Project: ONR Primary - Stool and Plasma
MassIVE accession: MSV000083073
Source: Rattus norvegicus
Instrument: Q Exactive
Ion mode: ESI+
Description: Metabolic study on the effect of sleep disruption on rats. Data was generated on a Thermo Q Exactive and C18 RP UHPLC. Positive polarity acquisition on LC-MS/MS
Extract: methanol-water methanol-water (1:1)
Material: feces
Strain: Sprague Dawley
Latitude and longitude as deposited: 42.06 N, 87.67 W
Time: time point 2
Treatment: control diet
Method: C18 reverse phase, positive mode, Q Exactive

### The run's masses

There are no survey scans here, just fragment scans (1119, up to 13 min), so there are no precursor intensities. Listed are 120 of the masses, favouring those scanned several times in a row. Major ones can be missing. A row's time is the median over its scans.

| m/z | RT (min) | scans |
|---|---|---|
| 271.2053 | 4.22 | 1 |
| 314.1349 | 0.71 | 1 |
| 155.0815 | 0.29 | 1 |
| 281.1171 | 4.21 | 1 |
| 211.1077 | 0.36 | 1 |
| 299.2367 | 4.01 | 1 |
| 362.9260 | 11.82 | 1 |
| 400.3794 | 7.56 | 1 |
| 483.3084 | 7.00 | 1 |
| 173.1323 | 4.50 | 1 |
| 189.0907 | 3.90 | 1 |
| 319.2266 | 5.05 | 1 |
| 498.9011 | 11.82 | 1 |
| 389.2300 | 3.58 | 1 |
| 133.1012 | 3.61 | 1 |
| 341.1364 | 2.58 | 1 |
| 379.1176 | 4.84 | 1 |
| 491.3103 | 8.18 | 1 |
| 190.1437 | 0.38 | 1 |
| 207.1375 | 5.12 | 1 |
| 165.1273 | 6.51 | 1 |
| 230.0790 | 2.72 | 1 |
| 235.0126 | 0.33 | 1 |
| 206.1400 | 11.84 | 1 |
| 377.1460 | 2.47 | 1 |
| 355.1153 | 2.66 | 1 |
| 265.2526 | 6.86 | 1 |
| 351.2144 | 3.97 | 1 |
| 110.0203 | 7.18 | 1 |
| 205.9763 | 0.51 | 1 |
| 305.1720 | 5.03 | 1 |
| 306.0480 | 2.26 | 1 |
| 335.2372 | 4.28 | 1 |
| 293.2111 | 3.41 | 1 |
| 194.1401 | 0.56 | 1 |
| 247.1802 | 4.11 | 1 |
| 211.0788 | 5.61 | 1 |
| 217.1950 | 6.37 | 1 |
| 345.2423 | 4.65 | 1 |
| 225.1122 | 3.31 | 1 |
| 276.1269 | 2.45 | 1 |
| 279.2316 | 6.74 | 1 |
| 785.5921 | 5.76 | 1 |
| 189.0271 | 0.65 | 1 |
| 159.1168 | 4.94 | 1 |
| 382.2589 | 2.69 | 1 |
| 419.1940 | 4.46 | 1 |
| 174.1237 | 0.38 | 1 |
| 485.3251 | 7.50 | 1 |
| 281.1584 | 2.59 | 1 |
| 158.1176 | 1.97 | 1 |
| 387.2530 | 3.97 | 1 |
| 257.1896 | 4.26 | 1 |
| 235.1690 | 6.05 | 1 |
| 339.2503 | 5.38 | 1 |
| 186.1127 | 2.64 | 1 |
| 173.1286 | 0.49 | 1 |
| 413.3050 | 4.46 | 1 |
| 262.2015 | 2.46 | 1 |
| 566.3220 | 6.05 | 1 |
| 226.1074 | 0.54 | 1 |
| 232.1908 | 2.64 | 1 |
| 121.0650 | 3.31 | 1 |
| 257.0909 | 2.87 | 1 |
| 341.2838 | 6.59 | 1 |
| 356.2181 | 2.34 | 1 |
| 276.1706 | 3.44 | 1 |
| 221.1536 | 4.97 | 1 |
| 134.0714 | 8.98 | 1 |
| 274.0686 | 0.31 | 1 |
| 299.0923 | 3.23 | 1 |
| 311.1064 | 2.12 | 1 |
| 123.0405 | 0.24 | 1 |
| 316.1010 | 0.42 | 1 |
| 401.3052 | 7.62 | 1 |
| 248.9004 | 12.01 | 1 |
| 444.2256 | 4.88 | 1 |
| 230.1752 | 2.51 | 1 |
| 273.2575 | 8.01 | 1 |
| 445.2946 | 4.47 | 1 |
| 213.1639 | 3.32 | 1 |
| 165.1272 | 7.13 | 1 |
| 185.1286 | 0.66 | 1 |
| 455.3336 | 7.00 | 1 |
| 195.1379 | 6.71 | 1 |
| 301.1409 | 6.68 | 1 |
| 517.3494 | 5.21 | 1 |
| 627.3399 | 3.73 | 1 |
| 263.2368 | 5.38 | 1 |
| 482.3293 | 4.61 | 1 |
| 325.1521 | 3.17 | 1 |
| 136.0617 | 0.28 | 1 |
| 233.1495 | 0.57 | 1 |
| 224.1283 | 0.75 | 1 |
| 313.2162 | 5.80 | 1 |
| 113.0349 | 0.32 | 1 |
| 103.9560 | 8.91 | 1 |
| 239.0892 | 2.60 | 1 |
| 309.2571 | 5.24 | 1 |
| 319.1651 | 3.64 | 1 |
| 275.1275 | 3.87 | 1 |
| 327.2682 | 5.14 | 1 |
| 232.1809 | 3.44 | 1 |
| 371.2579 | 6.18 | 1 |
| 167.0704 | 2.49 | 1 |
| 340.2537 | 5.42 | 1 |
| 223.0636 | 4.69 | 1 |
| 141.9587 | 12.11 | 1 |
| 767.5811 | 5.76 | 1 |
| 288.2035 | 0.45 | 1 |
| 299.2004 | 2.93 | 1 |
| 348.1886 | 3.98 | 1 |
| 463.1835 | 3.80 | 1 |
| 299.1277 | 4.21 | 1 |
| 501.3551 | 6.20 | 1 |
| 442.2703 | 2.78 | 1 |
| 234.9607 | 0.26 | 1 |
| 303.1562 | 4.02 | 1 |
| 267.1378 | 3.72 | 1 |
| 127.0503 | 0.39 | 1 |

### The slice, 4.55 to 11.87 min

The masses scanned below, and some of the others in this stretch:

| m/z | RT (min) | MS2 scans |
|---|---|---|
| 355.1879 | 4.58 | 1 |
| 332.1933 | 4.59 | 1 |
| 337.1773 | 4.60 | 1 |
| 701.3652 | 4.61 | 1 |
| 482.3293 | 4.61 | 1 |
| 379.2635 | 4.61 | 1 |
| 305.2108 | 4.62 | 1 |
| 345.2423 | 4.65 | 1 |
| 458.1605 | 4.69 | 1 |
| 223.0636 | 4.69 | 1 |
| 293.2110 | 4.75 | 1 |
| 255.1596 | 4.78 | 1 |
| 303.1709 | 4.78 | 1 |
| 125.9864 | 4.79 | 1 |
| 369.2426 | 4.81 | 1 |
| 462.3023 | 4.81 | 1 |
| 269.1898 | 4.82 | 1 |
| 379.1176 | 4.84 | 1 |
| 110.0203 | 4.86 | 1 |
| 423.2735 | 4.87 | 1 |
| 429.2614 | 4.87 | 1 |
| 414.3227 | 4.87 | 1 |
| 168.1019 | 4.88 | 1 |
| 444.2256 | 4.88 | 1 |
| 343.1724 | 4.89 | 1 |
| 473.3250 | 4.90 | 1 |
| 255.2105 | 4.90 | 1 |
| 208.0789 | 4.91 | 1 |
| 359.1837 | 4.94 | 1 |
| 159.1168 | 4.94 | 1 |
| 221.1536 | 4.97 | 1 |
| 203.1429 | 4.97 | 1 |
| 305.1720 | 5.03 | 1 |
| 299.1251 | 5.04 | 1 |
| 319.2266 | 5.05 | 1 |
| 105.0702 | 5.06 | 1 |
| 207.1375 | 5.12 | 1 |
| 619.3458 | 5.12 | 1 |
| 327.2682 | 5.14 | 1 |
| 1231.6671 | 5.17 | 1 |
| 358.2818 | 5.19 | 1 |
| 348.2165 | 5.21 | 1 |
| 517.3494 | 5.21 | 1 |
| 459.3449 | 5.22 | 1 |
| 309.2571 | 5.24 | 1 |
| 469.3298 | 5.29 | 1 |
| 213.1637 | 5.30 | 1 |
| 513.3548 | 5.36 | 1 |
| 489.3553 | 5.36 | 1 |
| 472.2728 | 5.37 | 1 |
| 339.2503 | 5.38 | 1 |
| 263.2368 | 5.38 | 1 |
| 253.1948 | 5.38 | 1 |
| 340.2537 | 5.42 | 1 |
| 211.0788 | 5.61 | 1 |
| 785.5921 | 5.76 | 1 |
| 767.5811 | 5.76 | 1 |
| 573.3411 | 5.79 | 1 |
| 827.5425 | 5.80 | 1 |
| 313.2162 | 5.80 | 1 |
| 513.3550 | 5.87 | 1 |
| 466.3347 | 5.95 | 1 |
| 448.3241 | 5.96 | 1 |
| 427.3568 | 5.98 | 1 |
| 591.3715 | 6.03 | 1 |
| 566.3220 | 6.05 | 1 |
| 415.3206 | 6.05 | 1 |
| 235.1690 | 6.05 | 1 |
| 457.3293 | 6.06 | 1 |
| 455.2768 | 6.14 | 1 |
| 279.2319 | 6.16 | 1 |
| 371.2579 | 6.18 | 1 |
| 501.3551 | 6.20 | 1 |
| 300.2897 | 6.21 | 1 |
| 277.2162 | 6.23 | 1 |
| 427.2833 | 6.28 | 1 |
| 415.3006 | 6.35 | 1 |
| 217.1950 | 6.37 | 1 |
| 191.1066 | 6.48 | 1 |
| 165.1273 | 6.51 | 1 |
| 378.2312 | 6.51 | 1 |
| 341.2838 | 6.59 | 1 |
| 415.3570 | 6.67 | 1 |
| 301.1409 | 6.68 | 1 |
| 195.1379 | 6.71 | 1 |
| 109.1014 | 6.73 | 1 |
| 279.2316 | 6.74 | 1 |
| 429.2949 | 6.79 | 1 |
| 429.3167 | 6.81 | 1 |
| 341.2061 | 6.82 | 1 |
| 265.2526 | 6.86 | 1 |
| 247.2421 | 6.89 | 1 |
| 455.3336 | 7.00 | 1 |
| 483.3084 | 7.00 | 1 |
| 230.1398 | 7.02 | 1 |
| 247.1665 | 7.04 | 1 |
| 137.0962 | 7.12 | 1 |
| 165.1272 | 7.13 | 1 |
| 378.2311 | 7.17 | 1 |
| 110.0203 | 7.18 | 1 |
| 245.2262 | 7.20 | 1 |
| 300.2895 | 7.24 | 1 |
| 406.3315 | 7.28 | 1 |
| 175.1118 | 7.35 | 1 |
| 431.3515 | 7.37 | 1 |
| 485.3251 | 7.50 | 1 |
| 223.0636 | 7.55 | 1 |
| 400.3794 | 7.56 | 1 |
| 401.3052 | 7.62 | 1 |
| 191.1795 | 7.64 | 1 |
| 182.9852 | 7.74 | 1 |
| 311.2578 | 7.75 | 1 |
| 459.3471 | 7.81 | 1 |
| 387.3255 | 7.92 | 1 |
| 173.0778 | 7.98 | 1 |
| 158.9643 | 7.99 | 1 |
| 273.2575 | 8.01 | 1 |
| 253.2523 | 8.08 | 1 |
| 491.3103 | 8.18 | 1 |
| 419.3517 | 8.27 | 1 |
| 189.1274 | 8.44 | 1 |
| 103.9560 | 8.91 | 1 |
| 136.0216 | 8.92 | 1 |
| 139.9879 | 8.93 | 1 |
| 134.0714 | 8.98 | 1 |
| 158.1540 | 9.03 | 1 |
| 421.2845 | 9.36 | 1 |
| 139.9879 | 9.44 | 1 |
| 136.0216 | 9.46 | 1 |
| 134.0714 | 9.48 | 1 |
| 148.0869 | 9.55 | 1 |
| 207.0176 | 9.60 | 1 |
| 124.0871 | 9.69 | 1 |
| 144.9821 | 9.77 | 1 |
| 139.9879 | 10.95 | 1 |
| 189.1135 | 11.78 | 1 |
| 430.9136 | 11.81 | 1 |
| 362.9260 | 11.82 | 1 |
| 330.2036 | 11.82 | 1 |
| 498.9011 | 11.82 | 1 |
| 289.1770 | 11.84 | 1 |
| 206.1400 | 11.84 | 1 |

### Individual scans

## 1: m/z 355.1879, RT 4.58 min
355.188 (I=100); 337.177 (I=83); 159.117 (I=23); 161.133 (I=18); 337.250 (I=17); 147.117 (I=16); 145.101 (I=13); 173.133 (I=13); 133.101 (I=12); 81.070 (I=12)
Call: Ion C20H28NaO4+, likely [M+Na]+ of C20H28O4; structure open. Confidence 0.77.
Annotated peaks: 81.070: C6H9+ | 133.101: C10H13+ | 145.101: C11H13+ | 147.117: C11H15+ | 159.117: C12H15+ (loss of C8H13NaO4) | 161.133: C12H17+ (loss of C8H11NaO4) | 173.133: C13H17+ (loss of C7H11NaO4) | 337.177: C20H26NaO3+ (loss of H2O) | 355.188: precursor

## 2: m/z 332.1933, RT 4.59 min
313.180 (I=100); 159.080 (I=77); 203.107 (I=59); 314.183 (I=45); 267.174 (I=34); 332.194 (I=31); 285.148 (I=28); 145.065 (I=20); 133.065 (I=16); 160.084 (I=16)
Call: Tentatively 15-Hydroxy-7-oxodehydroabietic acid, CC(C)(O)c1ccc2c(c1)C(=O)CC1C(C)(C(=O)O)CCCC21C or a related isomer (C20H26O4, [M+H]+). The selected precursor is its M+1 isotope peak. Confidence 0.59.

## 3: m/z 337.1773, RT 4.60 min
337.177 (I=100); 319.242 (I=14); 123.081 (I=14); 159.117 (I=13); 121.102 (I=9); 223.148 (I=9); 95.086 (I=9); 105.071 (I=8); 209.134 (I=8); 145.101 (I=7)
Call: Ion formula probably C20H26NaO3+. A better scan would help confirm this. Confidence 0.82.
Annotated peaks: 95.086: C7H11+ | 105.071: C8H9+ | 121.102: C9H13+ | 123.081: C8H11O+ | 145.101: C11H13+ (loss of C9H13NaO3) | 159.117: C12H15+ (loss of C8H11NaO3) | 223.148: C17H19+ (loss of C3H7NaO3) | 337.177: precursor
Chance of each structure for C20H26O3 [M+Na]+: 4-Oxoretinoic acid, CC(C=CC1=C(C)C(=O)CCC1(C)C)=CC=CC(C)=CC(=O)O (0.26) | something else (0.74)

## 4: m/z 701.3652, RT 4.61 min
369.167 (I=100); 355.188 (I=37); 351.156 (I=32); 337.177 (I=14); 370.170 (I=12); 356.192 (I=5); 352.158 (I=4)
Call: Ion formula probably C40H54NaO9+. Confidence 0.60.
Annotated peaks: 351.156: C20H24NaO4+ | 355.188: C20H28NaO4+ | 369.167: C20H26NaO5+

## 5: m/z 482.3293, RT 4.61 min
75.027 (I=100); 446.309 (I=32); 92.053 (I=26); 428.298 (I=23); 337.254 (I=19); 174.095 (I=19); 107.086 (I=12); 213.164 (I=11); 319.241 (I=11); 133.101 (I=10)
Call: Tentatively CSCCNC(=O)CCC(C)C1CCC2C3C(O)CC4CC(O)CCC4(C)C3CC(O)C12C or a related isomer (C27H47NO4S, [M+H]+). Confidence 0.52. Class: Steroids and steroid derivatives.
Annotated peaks: 75.027: C3H7S+ | 92.053: C3H10NS+ | 107.086: C8H11+ | 133.101: C10H13+ | 174.095: C8H16NOS+ | 213.164: C16H21+ | 337.254: C24H33O+ | 428.298: C27H42NOS+ (loss of 3 H2O) | 446.309: C27H44NO2S+ (loss of 2 H2O)
Chance of each structure for C27H47NO4S [M+H]+: CSCCNC(=O)CCC(C)C1CCC2C3C(O)CC4CC(O)CCC4(C)C3CC(O)C12C (0.36) | CSCCNC(=O)CCC(C)C1CCC2C3C(O)C(O)C4CC(O)CCC4(C)C3CCC12C (0.14) | CSCCNC(=O)CCC(C)C1C(O)CC2C3C(O)CC4CC(O)CCC4(C)C3CCC21C (in silico) (0.03) | something else (0.47)

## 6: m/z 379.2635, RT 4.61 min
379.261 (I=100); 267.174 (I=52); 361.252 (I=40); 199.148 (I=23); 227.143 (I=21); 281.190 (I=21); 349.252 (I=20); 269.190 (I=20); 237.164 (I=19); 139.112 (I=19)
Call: Small ions: 139.112 C9H15O+. No formula scored well. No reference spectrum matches.

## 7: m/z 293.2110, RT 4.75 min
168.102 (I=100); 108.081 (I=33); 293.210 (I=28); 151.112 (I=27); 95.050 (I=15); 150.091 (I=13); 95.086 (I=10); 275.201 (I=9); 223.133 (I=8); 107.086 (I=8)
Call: Composition C18H29O3+; not identified further. Some main peaks are unassigned, so the spectrum may be mixed.

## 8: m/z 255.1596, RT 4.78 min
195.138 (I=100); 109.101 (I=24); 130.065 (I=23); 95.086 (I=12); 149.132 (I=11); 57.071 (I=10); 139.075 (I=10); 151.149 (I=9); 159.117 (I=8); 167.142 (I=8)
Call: Ion C14H23O4+, likely [M+H]+ of C14H22O4; structure open. A better scan would help confirm this. Confidence 0.84.
Annotated peaks: 57.071: C4H9+ (loss of C10H14O4) | 95.086: C7H11+ (loss of C7H12O4) | 109.101: C8H13+ (loss of C6H10O4) | 139.075: C8H11O2+ (loss of C6H12O2) | 149.132: C11H17+ (loss of C3H6O4) | 151.149: C11H19+ (loss of C3H4O4) | 159.117: C12H15+ | 195.138: C12H19O2+ (loss of C2H4O2)

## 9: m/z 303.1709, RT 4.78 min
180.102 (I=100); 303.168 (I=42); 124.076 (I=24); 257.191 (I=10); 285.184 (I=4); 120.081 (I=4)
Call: Ion formula probably C17H23N2O3+. Confidence 0.53.
Annotated peaks: 120.081: C8H10N+ (loss of C9H13NO3) | 124.076: C7H10NO+ (loss of C10H13NO2) | 180.102: C10H14NO2+ (loss of C7H9NO) | 303.168: precursor

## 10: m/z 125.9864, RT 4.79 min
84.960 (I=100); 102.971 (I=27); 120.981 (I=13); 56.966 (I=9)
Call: Probably not a sample metabolite as such: calcium adduct ion, CaC3H4NO2+. Confidence 0.65.

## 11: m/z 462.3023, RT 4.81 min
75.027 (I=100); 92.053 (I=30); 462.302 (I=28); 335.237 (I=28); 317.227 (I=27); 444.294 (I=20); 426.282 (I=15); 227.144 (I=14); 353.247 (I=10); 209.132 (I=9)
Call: Tentatively CSCCNC(=O)CCC(C)C1CCC2C3C(=O)CC4CC(O)CCC4(C)C3CC(O)C12C (C27H45NO4S, [M+H-H2O]+). Confidence 0.57.
Annotated peaks: 75.027: C3H7S+ | 92.053: C3H10NS+ | 209.132: C16H17+ | 227.144: C16H19O+ | 317.227: C24H29+ | 335.237: C24H31O+ | 426.282: C27H40NOS+ (loss of 2 H2O) | 444.294: C27H42NO2S+ (loss of H2O) | 462.302: precursor
Chance of each structure for C27H45NO4S [M+H-H2O]+: CSCCNC(=O)CCC(C)C1CCC2C3C(=O)CC4CC(O)CCC4(C)C3CC(O)C12C (0.57) | something else (0.43)

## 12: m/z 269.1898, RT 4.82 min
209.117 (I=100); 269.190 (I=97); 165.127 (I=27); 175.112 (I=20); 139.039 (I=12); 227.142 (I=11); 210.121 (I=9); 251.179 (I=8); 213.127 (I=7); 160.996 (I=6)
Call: Composition C19H25O+; not identified further. A better scan would help confirm this.

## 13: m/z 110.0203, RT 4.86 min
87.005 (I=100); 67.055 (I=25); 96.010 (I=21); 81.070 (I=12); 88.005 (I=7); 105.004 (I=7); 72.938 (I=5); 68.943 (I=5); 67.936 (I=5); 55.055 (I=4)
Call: Likely inorganic or metal-containing ion. A better scan would help confirm this. Confidence 0.90.

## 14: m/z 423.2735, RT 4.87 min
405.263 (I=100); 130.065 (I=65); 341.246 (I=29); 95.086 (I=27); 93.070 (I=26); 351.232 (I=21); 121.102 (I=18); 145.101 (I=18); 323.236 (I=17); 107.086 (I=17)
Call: Ion C24H39O6+, likely [M+H]+ of C24H38O6; structure open. A better scan would help confirm this. Confidence 0.87.
Annotated peaks: 93.070: C7H9+ | 95.086: C7H11+ | 107.086: C8H11+ | 121.102: C9H13+ | 145.101: C11H13+ | 351.232: C24H31O2+ | 405.263: C24H37O5+ (loss of H2O)

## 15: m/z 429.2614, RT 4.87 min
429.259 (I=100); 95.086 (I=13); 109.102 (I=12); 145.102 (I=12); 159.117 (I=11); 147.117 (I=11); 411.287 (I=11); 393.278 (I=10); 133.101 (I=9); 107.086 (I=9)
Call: Small ions: 159.117 C12H15+, 147.117 C11H15+, 145.102 C11H13+, 133.101 C10H13+, 109.102 C8H13+, 107.086 C8H11+, 95.086 C7H11+. Candidate ion formulas, none certain: C30H37S+, score 0.23; C24H38NaO5+, score 0.13. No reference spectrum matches.

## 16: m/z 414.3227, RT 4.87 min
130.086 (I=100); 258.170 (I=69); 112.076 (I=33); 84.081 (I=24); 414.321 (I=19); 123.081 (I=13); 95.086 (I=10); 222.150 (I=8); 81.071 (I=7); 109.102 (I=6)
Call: Ion formula probably C23H44NO5+. A better scan would help confirm this. Confidence 0.81.
Annotated peaks: 81.071: C6H9+ | 84.081: C5H10N+ | 95.086: C7H11+ | 109.102: C8H13+ | 112.076: C6H10NO+ | 123.081: C8H11O+ | 130.086: C6H12NO2+ | 222.150: C13H20NO2+ | 258.170: C13H24NO4+ (loss of C10H20O) | 414.321: precursor

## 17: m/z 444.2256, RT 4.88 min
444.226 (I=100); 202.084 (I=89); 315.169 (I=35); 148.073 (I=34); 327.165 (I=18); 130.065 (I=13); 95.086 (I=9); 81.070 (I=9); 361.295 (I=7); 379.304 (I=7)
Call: Ion formula probably C25H31N3NaO3+. Confidence 0.89.
Annotated peaks: 81.070: C6H9+ | 95.086: C7H11+ | 130.065: C9H8N+ | 148.073: C7H11NNaO+ | 202.084: C10H13NNaO2+ | 315.169: C16H24N2NaO3+ (loss of C9H7N) | 444.226: precursor

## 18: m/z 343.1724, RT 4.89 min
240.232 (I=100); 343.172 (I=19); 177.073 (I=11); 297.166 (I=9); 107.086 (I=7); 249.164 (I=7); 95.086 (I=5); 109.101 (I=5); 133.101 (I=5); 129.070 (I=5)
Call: Ion formula probably C21H27O2S+. This ion alone may not settle the call. Some main peaks are unassigned, so the spectrum may be mixed.

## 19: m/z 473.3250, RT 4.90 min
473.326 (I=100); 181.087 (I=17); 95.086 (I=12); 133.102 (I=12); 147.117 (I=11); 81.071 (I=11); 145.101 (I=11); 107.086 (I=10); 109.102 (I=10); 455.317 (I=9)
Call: Ion formula probably C29H45O5+. Confidence 0.61.
Annotated peaks: 81.071: C6H9+ | 95.086: C7H11+ | 107.086: C8H11+ | 109.102: C8H13+ | 133.102: C10H13+ | 145.101: C11H13+ | 147.117: C11H15+ | 181.087: C10H13O3+ | 455.317: C29H43O4+ (loss of H2O) | 473.326: precursor

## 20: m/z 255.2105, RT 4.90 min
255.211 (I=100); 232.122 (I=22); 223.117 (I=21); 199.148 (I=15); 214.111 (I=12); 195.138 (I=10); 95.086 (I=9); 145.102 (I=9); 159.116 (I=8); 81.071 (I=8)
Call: Precursor loses C4H8 to 199.148. Small ions: 145.102 C11H13+, 95.086 C7H11+. No formula scored well. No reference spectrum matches.

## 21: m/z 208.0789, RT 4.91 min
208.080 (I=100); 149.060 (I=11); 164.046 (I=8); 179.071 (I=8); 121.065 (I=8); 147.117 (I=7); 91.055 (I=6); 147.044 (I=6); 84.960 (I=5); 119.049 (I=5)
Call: Small ions: 121.065 C8H9O+, 91.055 C7H7+. No formula scored well. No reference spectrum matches.

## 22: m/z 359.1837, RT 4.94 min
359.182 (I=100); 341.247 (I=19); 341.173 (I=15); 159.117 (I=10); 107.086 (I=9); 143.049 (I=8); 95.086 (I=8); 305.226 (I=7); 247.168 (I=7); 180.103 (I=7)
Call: Ion formula probably C19H28NaO5+. A better scan would help confirm this. Confidence 0.71.
Annotated peaks: 95.086: C7H11+ | 107.086: C8H11+ | 143.049: C10H7O+ | 159.117: C12H15+ | 247.168: C14H24NaO2+ (loss of C5H4O3) | 341.173: C19H26NaO4+ (loss of H2O) | 359.182: precursor

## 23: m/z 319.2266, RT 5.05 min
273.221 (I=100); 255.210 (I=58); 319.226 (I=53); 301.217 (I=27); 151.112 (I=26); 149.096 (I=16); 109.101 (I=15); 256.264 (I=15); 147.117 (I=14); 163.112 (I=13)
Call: Level 3: related to the [M+H-H2O]+ ion of 7-hydroxy-1,4a-dimethyl-9-oxo-7-propan-2-yl-2,3,4,4b,5,6,10,10a-octahydrophenanthrene-1-carboxylic acid, CC(C)C1(O)C=C2C(=O)CC3C(C)(C(=O)O)CCCC3(C)C2CC1, with +H2 (+2.0157 Da). That gives C20H31O3+. The link is tentative.
Annotated peaks: 109.101: C8H13+ | 147.117: C11H15+ (loss of C9H16O3) | 149.096: C10H13O+ (loss of C10H18O2) | 151.112: C10H15O+ (loss of C10H16O2) | 163.112: C11H15O+ (loss of C9H16O2) | 255.210: C19H27+ (loss of CH2O2 + H2O) | 273.221: C19H29O+ (loss of CH2O2) | 301.217: C20H29O2+ (loss of H2O) | 319.226: precursor

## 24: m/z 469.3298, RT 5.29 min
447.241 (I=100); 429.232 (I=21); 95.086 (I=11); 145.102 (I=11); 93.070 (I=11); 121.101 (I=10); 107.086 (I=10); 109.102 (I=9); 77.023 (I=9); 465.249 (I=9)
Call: Small ions: 145.102 C11H13+, 121.101 C9H13+, 109.102 C8H13+, 107.086 C8H11+, 95.086 C7H11+, 93.070 C7H9+, 77.023 C2H5O3+. No formula scored well. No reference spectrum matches.

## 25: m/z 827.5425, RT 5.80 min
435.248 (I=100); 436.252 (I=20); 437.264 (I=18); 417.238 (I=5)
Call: Ion formula probably C50H76NaO8+. This ion alone may not settle the call.

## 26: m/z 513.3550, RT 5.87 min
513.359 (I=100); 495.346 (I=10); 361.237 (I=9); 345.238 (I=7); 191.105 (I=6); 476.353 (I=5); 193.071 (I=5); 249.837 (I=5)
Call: Ion C30H50NaO5+, likely [M+Na]+ of C30H50O5; structure open. Confidence 0.94. Class: Prenol lipids.
Annotated peaks: 191.105: C10H16NaO2+ | 361.237: C20H34NaO4+ (loss of C10H16O) | 495.346: C30H48NaO4+ (loss of H2O) | 513.359: precursor

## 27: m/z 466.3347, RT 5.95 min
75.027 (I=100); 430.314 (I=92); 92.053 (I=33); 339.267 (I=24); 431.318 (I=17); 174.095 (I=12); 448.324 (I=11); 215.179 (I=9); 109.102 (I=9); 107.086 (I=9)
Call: Tentatively CSCCNC(=O)CCC(C)C1CCC2C3CCC4CC(O)CCC4(C)C3CC(O)C12C or a related isomer (C27H47NO3S, [M+H]+). Confidence 0.52. Class: Steroids and steroid derivatives.
Annotated peaks: 75.027: C3H7S+ | 92.053: C3H10NS+ | 107.086: C8H11+ | 109.102: C8H13+ | 174.095: C8H16NOS+ | 215.179: C16H23+ | 430.314: C27H44NOS+ (loss of 2 H2O)
Chance of each structure for C27H47NO3S [M+H]+: CSCCNC(=O)CCC(C)C1CCC2C3CCC4CC(O)CCC4(C)C3CC(O)C12C (0.25) | CSCCNC(=O)CCC(C)C1CCC2C3C(O)CC4CC(O)CCC4(C)C3CCC12C (0.19) | something else (0.56)

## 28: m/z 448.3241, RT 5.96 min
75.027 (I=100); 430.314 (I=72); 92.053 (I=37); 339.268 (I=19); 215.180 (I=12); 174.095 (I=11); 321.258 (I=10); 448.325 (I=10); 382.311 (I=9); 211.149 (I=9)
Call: Appears at about the same time as scan 27, and together they fit one molecule, C27H47NO3S, as [M+H]+ there and [M+H-H2O]+ here. The ion is then C27H46NO2S+.
Annotated peaks: 75.027: C3H7S+ | 92.053: C3H10NS+ | 174.095: C8H16NOS+ | 211.149: C16H19+ | 215.180: C16H23+ | 321.258: C24H33+ | 339.268: C24H35O+ | 382.311: C26H40NO+ | 430.314: C27H44NOS+ (loss of H2O) | 448.325: precursor

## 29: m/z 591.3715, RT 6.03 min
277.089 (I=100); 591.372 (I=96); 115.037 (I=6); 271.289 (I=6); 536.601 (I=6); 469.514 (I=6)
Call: Candidate ion formulas, none certain: C28H56NaO11+, score 0.12. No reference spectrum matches.

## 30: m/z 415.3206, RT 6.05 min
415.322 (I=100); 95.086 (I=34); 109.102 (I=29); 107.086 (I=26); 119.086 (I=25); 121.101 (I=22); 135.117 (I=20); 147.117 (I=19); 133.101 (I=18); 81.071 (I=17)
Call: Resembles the [M+H-H2O]+ spectrum of Obeticholic acid (CCC1C(O)C2C3CCC(C(C)CCC(=O)O)C3(C)CCC2C2(C)CCC(O)CC12, m/z 403.3207); the precursor differs by +C. Ion formula C27H43O3+. The formula is firmer than the structure.
Annotated peaks: 81.071: C6H9+ | 95.086: C7H11+ | 107.086: C8H11+ | 109.102: C8H13+ | 119.086: C9H11+ | 121.101: C9H13+ | 133.101: C10H13+ | 135.117: C10H15+ | 147.117: C11H15+ | 415.322: precursor

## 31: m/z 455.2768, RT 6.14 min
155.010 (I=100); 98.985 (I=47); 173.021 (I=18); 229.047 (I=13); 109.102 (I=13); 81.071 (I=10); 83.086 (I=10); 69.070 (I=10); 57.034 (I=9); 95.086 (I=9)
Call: Ion C21H44O8P+, likely [M+H]+ of C21H43O8P; structure open. Confidence 0.95. Class: Glycerophospholipids.
Annotated peaks: 57.034: C3H5O+ | 69.070: C5H9+ | 81.071: C6H9+ | 83.086: C6H11+ | 95.086: C7H11+ | 98.985: H4O4P+ | 109.102: C8H13+ | 155.010: C3H8O5P+ | 173.021: C3H10O6P+ | 229.047: C6H14O7P+

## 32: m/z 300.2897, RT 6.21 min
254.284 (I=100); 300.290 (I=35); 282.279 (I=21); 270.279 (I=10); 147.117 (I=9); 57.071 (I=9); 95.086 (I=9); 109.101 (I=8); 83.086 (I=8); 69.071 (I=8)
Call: Ion C18H38NO2+, likely [M+H]+ of C18H37NO2; structure open. Confidence 0.83.
Annotated peaks: 57.071: C4H9+ | 69.071: C5H9+ | 83.086: C6H11+ | 95.086: C7H11+ | 109.101: C8H13+ | 147.117: C11H15+ | 254.284: C17H36N+ (loss of CH2O2) | 270.279: C17H36NO+ (loss of CH2O) | 282.279: C18H36NO+ (loss of H2O) | 300.290: precursor
Chance of each structure for C18H37NO2 [M+H]+: 2-aminooctadecanoic acid, CCCCCCCCCCCCCCCCC(N)C(=O)O (0.06) | 3-dehydro-sphinganine, CCCCCCCCCCCCCCCC(=O)C(N)CO (0.05) | something else (0.89)

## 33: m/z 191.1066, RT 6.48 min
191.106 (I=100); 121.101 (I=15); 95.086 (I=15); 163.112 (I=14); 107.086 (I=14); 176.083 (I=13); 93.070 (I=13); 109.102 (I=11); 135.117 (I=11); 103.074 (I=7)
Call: Composition C12H15O2+; not identified further. A better scan would help confirm this. Confidence 0.98.
Annotated peaks: 93.070: C7H9+ (loss of C5H6O2) | 95.086: C7H11+ (loss of C5H4O2) | 107.086: C8H11+ (loss of C4H4O2) | 109.102: C8H13+ (loss of C4H2O2) | 121.101: C9H13+ (loss of C3H2O2) | 135.117: C10H15+ (loss of C2O2) | 163.112: C11H15O+ (loss of CO) | 176.083: C11H12O2+• | 191.106: precursor

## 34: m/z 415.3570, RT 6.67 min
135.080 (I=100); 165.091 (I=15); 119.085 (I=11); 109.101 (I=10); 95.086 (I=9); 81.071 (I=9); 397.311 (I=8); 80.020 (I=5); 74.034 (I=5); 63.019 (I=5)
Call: Composition C28H47O2+; not identified further. Confidence 0.91.
Annotated peaks: 81.071: C6H9+ | 95.086: C7H11+ | 109.101: C8H13+ | 119.085: C9H11+ | 135.080: C9H11O+ | 165.091: C10H13O2+

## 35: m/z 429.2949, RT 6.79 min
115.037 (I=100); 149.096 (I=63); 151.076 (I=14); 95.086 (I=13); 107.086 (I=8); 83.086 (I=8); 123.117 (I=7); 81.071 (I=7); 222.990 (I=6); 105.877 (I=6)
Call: Small ions: 151.076 C9H11O2+, 149.096 C10H13O+, 123.117 C9H15+, 107.086 C8H11+, 95.086 C7H11+, 83.086 C6H11+. No formula scored well. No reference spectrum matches.

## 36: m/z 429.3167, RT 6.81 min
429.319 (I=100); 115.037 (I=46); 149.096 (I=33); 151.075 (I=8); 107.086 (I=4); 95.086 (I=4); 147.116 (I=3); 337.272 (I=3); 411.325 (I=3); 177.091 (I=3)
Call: Ion C22H46NaO6+, likely [M+Na]+ of C22H46O6; structure open. Confidence 0.91.
Annotated peaks: 95.086: C7H11+ | 107.086: C8H11+ | 115.037: C3H8NaO3+ | 147.116: C11H15+ | 149.096: C10H13O+ | 151.075: C9H11O2+ | 337.272: C19H38NaO3+ (loss of C3H8O3) | 429.319: precursor

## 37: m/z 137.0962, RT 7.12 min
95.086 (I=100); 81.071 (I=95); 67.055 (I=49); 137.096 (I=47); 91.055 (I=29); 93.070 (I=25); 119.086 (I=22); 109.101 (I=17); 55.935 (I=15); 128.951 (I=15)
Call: Ion C9H13O+, likely [M+H]+ of C9H12O; structure open. Confidence 0.85.
Annotated peaks: 67.055: C5H7+ (loss of C4H6O) | 81.071: C6H9+ (loss of C3H4O) | 91.055: C7H7+ (loss of C2H6O) | 93.070: C7H9+ (loss of C2H4O) | 95.086: C7H11+ (loss of C2H2O) | 109.101: C8H13+ (loss of CO) | 119.086: C9H11+ (loss of H2O) | 137.096: precursor

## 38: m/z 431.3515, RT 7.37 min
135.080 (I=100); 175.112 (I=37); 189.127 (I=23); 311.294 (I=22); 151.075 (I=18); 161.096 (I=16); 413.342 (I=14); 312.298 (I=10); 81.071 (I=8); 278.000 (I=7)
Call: Composition C28H47O3+; not identified further. Confidence 0.99.
Annotated peaks: 81.071: C6H9+ | 135.080: C9H11O+ | 151.075: C9H11O2+ | 161.096: C11H13O+ | 175.112: C12H15O+ | 189.127: C13H17O+ | 311.294: C20H39O2+ (loss of C8H8O) | 413.342: C28H45O2+ (loss of H2O)

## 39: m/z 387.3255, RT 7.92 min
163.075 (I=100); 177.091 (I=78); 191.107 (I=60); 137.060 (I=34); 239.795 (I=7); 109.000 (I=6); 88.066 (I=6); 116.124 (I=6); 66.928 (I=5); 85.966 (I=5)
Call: Composition C26H43O2+; not identified further. Confidence 0.94.
Annotated peaks: 137.060: C8H9O2+ | 163.075: C10H11O2+ | 177.091: C11H13O2+ | 191.107: C12H15O2+ (loss of C14H28)

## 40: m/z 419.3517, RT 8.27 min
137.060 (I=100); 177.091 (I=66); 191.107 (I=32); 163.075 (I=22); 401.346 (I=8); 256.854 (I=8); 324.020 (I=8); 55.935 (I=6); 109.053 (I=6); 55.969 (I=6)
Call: Ion C27H47O3+, likely [M+H]+ of C27H46O3; structure open. Confidence 0.95. Class: Prenol lipids.
Annotated peaks: 137.060: C8H9O2+ | 163.075: C10H11O2+ | 177.091: C11H13O2+ | 191.107: C12H15O2+
Chance of each structure for C27H46O3 [M+H]+: Cc1cc(O)cc2c1OC(C)(CCCC(C)CCCC(C)CCCC(C)CO)CC2 (0.49) | something else (0.51)

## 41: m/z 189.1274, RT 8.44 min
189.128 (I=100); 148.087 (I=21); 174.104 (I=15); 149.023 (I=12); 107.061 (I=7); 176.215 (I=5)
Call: Ion formula probably C13H17O+. The call may need more than this one scan.

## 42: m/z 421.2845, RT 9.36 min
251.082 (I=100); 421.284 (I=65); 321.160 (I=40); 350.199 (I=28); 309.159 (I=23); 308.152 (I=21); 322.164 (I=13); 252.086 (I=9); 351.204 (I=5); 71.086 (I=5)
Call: Ion C27H37N2O2+, likely [M+H]+ of C27H36N2O2; structure open. Confidence 0.99. Class: Anthracenes.
Annotated peaks: 71.086: C5H11+ | 251.082: C15H11N2O2+ (loss of C12H26) | 308.152: C19H20N2O2+• | 321.160: C20H21N2O2+ (loss of C7H16) | 350.199: C22H26N2O2+• | 421.284: precursor
Chance of each structure for C27H36N2O2 [M+H]+: 1-(2-ethylhexylamino)-4-(pentylamino)anthracene-9,10-dione, CCCCCNc1ccc(NCC(CC)CCCC)c2c1C(=O)c1ccccc1C2=O (0.10) | CCCCCCCCNc1ccc(NCCCCC)c2c1C(=O)c1ccccc1C2=O (in silico) (0.09) | CCCCC(CC)CNc1ccc(NCCC(C)C)c2c1C(=O)c1ccccc1C2=O (0.09) | something else (0.72)

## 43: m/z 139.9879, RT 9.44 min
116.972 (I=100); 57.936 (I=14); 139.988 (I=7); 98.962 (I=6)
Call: Likely inorganic or metal-containing ion. Confidence 0.80.

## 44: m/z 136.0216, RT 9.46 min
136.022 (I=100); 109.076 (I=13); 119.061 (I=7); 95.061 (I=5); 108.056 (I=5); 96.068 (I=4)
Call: Ion formula probably C7H6NS+. A better scan would help confirm this.

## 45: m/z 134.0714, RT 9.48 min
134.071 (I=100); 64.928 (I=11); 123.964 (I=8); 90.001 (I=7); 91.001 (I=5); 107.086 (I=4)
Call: Composition C7H8N3+; not identified further. A better scan would help confirm this.

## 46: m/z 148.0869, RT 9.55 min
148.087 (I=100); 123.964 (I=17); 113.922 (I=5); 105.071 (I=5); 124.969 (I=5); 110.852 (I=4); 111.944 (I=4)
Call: Ion formula probably C8H10N3+. A better scan would help confirm this.

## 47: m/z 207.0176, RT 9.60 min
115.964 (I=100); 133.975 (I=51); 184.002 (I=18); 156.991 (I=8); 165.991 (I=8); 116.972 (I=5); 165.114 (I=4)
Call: Likely inorganic or metal-containing ion. A better scan would help confirm this. Confidence 0.78.

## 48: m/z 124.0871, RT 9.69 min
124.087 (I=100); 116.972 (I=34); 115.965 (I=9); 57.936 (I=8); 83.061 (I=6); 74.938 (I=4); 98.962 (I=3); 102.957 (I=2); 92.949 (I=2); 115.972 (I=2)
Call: Likely inorganic or metal-containing ion. Confidence 0.80.

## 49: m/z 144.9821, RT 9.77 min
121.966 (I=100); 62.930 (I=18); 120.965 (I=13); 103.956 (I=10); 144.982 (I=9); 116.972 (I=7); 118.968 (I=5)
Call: Likely inorganic or metal-containing ion. Confidence 0.80.

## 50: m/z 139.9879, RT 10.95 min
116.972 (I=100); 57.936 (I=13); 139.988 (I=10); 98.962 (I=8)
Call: Likely inorganic or metal-containing ion. Confidence 0.80.

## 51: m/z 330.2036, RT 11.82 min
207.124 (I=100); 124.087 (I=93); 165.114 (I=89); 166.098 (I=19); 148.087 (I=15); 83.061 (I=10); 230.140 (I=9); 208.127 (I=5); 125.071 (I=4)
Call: Composition C16H24N7O+; not identified further. This ion alone may not settle the call. Confidence 0.93.
Annotated peaks: 83.061: C4H7N2+ | 124.087: C6H10N3+ | 125.071: C6H9N2O+ | 148.087: C8H10N3+ (loss of C8H14N4O) | 165.114: C8H13N4+ (loss of C8H11N3O) | 166.098: C8H12N3O+ (loss of C8H12N4) | 207.124: C10H15N4O+ (loss of C6H9N3) | 230.140: C12H16N5+ (loss of C4H8N2O)

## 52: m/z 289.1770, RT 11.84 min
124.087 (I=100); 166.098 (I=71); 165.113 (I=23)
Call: Ion C14H21N6O+, likely [M+H]+ of C14H20N6O; structure open. Confidence 0.95.
Annotated peaks: 124.087: C6H10N3+ (loss of C8H11N3O) | 165.113: C8H13N4+ (loss of C6H8N2O) | 166.098: C8H12N3O+ (loss of C6H9N3)

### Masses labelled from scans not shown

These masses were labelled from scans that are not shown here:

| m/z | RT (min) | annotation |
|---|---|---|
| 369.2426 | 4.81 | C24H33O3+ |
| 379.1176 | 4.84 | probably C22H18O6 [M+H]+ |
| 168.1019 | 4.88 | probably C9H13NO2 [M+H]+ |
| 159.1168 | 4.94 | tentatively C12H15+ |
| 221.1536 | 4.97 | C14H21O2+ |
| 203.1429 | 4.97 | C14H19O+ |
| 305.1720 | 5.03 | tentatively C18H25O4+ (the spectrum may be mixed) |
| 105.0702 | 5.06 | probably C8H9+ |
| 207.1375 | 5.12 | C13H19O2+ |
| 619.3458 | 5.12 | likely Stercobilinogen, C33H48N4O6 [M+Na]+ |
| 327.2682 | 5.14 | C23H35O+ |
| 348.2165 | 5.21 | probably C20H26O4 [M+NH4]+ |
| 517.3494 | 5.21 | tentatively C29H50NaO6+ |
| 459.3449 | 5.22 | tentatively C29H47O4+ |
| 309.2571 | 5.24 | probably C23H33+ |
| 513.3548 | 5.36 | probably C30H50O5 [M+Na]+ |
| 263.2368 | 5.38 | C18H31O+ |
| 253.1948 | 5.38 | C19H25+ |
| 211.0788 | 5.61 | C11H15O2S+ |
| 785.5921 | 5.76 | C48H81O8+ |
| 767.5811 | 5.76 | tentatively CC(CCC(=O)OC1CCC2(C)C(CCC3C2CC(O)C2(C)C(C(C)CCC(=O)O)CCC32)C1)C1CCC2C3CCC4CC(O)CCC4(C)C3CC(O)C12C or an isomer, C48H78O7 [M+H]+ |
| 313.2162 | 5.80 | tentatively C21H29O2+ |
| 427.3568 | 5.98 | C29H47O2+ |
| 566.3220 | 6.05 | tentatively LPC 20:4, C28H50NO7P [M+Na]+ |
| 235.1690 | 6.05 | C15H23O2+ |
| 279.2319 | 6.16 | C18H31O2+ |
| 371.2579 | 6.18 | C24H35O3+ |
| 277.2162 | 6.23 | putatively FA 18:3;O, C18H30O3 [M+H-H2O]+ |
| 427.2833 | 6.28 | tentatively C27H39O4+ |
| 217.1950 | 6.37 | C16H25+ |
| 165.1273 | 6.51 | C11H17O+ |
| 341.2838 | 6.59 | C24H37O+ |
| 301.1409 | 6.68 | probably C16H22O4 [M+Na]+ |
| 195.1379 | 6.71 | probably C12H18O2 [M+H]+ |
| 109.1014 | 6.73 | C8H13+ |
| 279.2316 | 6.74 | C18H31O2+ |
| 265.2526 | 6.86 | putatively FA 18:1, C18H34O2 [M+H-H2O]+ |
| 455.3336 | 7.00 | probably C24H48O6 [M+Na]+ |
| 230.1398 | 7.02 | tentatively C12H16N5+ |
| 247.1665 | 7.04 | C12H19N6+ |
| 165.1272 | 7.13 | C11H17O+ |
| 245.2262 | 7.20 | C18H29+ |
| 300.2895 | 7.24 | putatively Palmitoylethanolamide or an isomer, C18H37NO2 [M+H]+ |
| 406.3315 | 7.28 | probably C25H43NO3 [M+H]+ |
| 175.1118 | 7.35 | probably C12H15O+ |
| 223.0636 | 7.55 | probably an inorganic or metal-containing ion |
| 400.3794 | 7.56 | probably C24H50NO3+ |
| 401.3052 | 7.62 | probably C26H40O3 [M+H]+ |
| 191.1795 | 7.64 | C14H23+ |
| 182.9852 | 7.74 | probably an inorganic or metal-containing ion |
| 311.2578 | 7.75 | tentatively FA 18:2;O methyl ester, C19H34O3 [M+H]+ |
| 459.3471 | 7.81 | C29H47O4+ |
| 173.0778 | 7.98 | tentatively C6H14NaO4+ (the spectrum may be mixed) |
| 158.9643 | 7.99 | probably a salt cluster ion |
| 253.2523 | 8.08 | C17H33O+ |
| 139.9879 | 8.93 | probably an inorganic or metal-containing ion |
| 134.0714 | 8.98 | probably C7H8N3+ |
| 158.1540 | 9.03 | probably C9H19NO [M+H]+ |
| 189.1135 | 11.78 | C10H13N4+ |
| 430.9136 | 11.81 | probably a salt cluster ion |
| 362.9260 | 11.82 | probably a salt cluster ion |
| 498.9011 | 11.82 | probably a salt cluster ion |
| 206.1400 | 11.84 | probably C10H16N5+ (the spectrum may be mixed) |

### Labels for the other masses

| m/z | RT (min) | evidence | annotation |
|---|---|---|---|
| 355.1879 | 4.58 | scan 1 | probably C20H28O4 [M+Na]+ |
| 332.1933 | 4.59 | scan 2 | perhaps an isotope peak of C20H27O4+ |
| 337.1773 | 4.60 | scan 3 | tentatively C20H26NaO3+ |
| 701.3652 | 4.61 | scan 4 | tentatively C40H54NaO9+ |
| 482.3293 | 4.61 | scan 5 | tentatively CSCCNC(=O)CCC(C)C1CCC2C3C(O)CC4CC(O)CCC4(C)C3CC(O)C12C or an isomer, C27H47NO4S [M+H]+ |
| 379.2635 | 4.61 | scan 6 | not assigned |
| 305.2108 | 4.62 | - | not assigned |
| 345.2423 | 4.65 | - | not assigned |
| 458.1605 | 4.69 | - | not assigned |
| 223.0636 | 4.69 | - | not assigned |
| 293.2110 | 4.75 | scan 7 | probably C18H29O3+ (the spectrum may be mixed) |
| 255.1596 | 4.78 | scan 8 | probably C14H22O4 [M+H]+ |
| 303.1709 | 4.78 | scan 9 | tentatively C17H23N2O3+ |
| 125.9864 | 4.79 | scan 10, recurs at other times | probably a calcium adduct ion (perhaps background, or a peak's tail) |
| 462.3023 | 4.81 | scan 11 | tentatively CSCCNC(=O)CCC(C)C1CCC2C3C(=O)CC4CC(O)CCC4(C)C3CC(O)C12C, C27H45NO4S [M+H-H2O]+ |
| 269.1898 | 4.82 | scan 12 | probably C19H25O+ |
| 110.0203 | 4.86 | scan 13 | probably an inorganic or metal-containing ion |
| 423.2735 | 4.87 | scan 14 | probably C24H38O6 [M+H]+ |
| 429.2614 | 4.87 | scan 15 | not assigned |
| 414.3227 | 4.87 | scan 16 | tentatively C23H44NO5+ |
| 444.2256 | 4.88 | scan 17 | tentatively C25H31N3NaO3+ |
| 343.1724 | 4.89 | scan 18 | tentatively C21H27O2S+ (the spectrum may be mixed) |
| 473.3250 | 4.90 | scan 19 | tentatively C29H45O5+ |
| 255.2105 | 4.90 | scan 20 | not assigned |
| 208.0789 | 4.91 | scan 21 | not assigned |
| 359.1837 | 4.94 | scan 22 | tentatively C19H28NaO5+ |
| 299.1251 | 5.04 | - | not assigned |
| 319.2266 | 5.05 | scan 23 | C20H31O3+ |
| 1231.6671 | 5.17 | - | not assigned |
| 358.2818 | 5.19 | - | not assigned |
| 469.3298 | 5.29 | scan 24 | not assigned |
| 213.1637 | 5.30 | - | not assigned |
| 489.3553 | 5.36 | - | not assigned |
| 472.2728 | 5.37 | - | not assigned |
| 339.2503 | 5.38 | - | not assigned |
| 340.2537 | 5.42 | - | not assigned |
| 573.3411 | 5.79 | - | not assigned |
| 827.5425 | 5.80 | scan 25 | tentatively C50H76NaO8+ |
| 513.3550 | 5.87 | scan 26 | probably C30H50O5 [M+Na]+ |
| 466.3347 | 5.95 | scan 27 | tentatively CSCCNC(=O)CCC(C)C1CCC2C3CCC4CC(O)CCC4(C)C3CC(O)C12C or an isomer, C27H47NO3S [M+H]+ |
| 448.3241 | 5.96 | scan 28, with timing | probably [M+H-H2O]+ of the molecule that gives 466.3347 (C27H47NO3S) |
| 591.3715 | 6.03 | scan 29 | not assigned |
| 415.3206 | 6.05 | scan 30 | C27H43O3+ |
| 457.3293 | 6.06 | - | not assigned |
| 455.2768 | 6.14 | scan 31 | probably C21H43O8P [M+H]+ |
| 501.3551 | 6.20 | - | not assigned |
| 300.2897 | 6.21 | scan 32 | probably C18H37NO2 [M+H]+ |
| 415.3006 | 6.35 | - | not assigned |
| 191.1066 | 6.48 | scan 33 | probably C12H15O2+ |
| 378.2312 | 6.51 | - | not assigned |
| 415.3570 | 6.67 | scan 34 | C28H47O2+ |
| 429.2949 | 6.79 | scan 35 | not assigned |
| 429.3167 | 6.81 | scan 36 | probably C22H46O6 [M+Na]+ |
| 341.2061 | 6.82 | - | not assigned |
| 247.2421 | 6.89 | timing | probably [M+H-2H2O]+ of the molecule that gives 265.2526 (putatively FA 18:1) |
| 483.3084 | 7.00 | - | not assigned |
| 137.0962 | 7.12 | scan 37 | probably C9H12O [M+H]+ |
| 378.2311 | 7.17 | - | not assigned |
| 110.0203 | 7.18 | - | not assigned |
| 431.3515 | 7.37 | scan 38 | C28H47O3+ |
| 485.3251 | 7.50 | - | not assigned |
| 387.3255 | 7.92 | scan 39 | C26H43O2+ |
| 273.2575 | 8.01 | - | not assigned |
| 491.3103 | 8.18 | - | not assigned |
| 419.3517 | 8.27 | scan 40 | probably C27H46O3 [M+H]+ |
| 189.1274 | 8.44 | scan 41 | tentatively C13H17O+ |
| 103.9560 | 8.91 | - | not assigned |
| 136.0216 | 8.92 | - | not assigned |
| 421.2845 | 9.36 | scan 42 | probably C27H36N2O2 [M+H]+ |
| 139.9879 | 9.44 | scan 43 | probably an inorganic or metal-containing ion |
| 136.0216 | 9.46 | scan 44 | tentatively C7H6NS+ |
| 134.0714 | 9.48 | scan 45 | probably C7H8N3+ |
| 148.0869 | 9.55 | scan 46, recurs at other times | tentatively C8H10N3+ (perhaps background, or a peak's tail) |
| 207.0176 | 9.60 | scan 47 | probably an inorganic or metal-containing ion |
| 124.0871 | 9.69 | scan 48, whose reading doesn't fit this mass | not assigned |
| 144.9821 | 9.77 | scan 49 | probably an inorganic or metal-containing ion |
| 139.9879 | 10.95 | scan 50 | probably an inorganic or metal-containing ion |
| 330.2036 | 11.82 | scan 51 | probably C16H24N7O+ |
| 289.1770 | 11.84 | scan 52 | probably C14H20N6O [M+H]+ |

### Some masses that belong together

- At 5.95 min, 2 masses probably come from one molecule, tentatively CSCCNC(=O)CCC(C)C1CCC2C3CCC4CC(O)CCC4(C)C3CC(O)C12C or an isomer (C27H47NO3S): 466.3347 [M+H]+ and 448.3241 [M+H-H2O]+.
- At 6.86 min, 2 masses probably come from one molecule, putatively FA 18:1 (C18H34O2): 265.2526 [M+H-H2O]+ and 247.2421 [M+H-2H2O]+.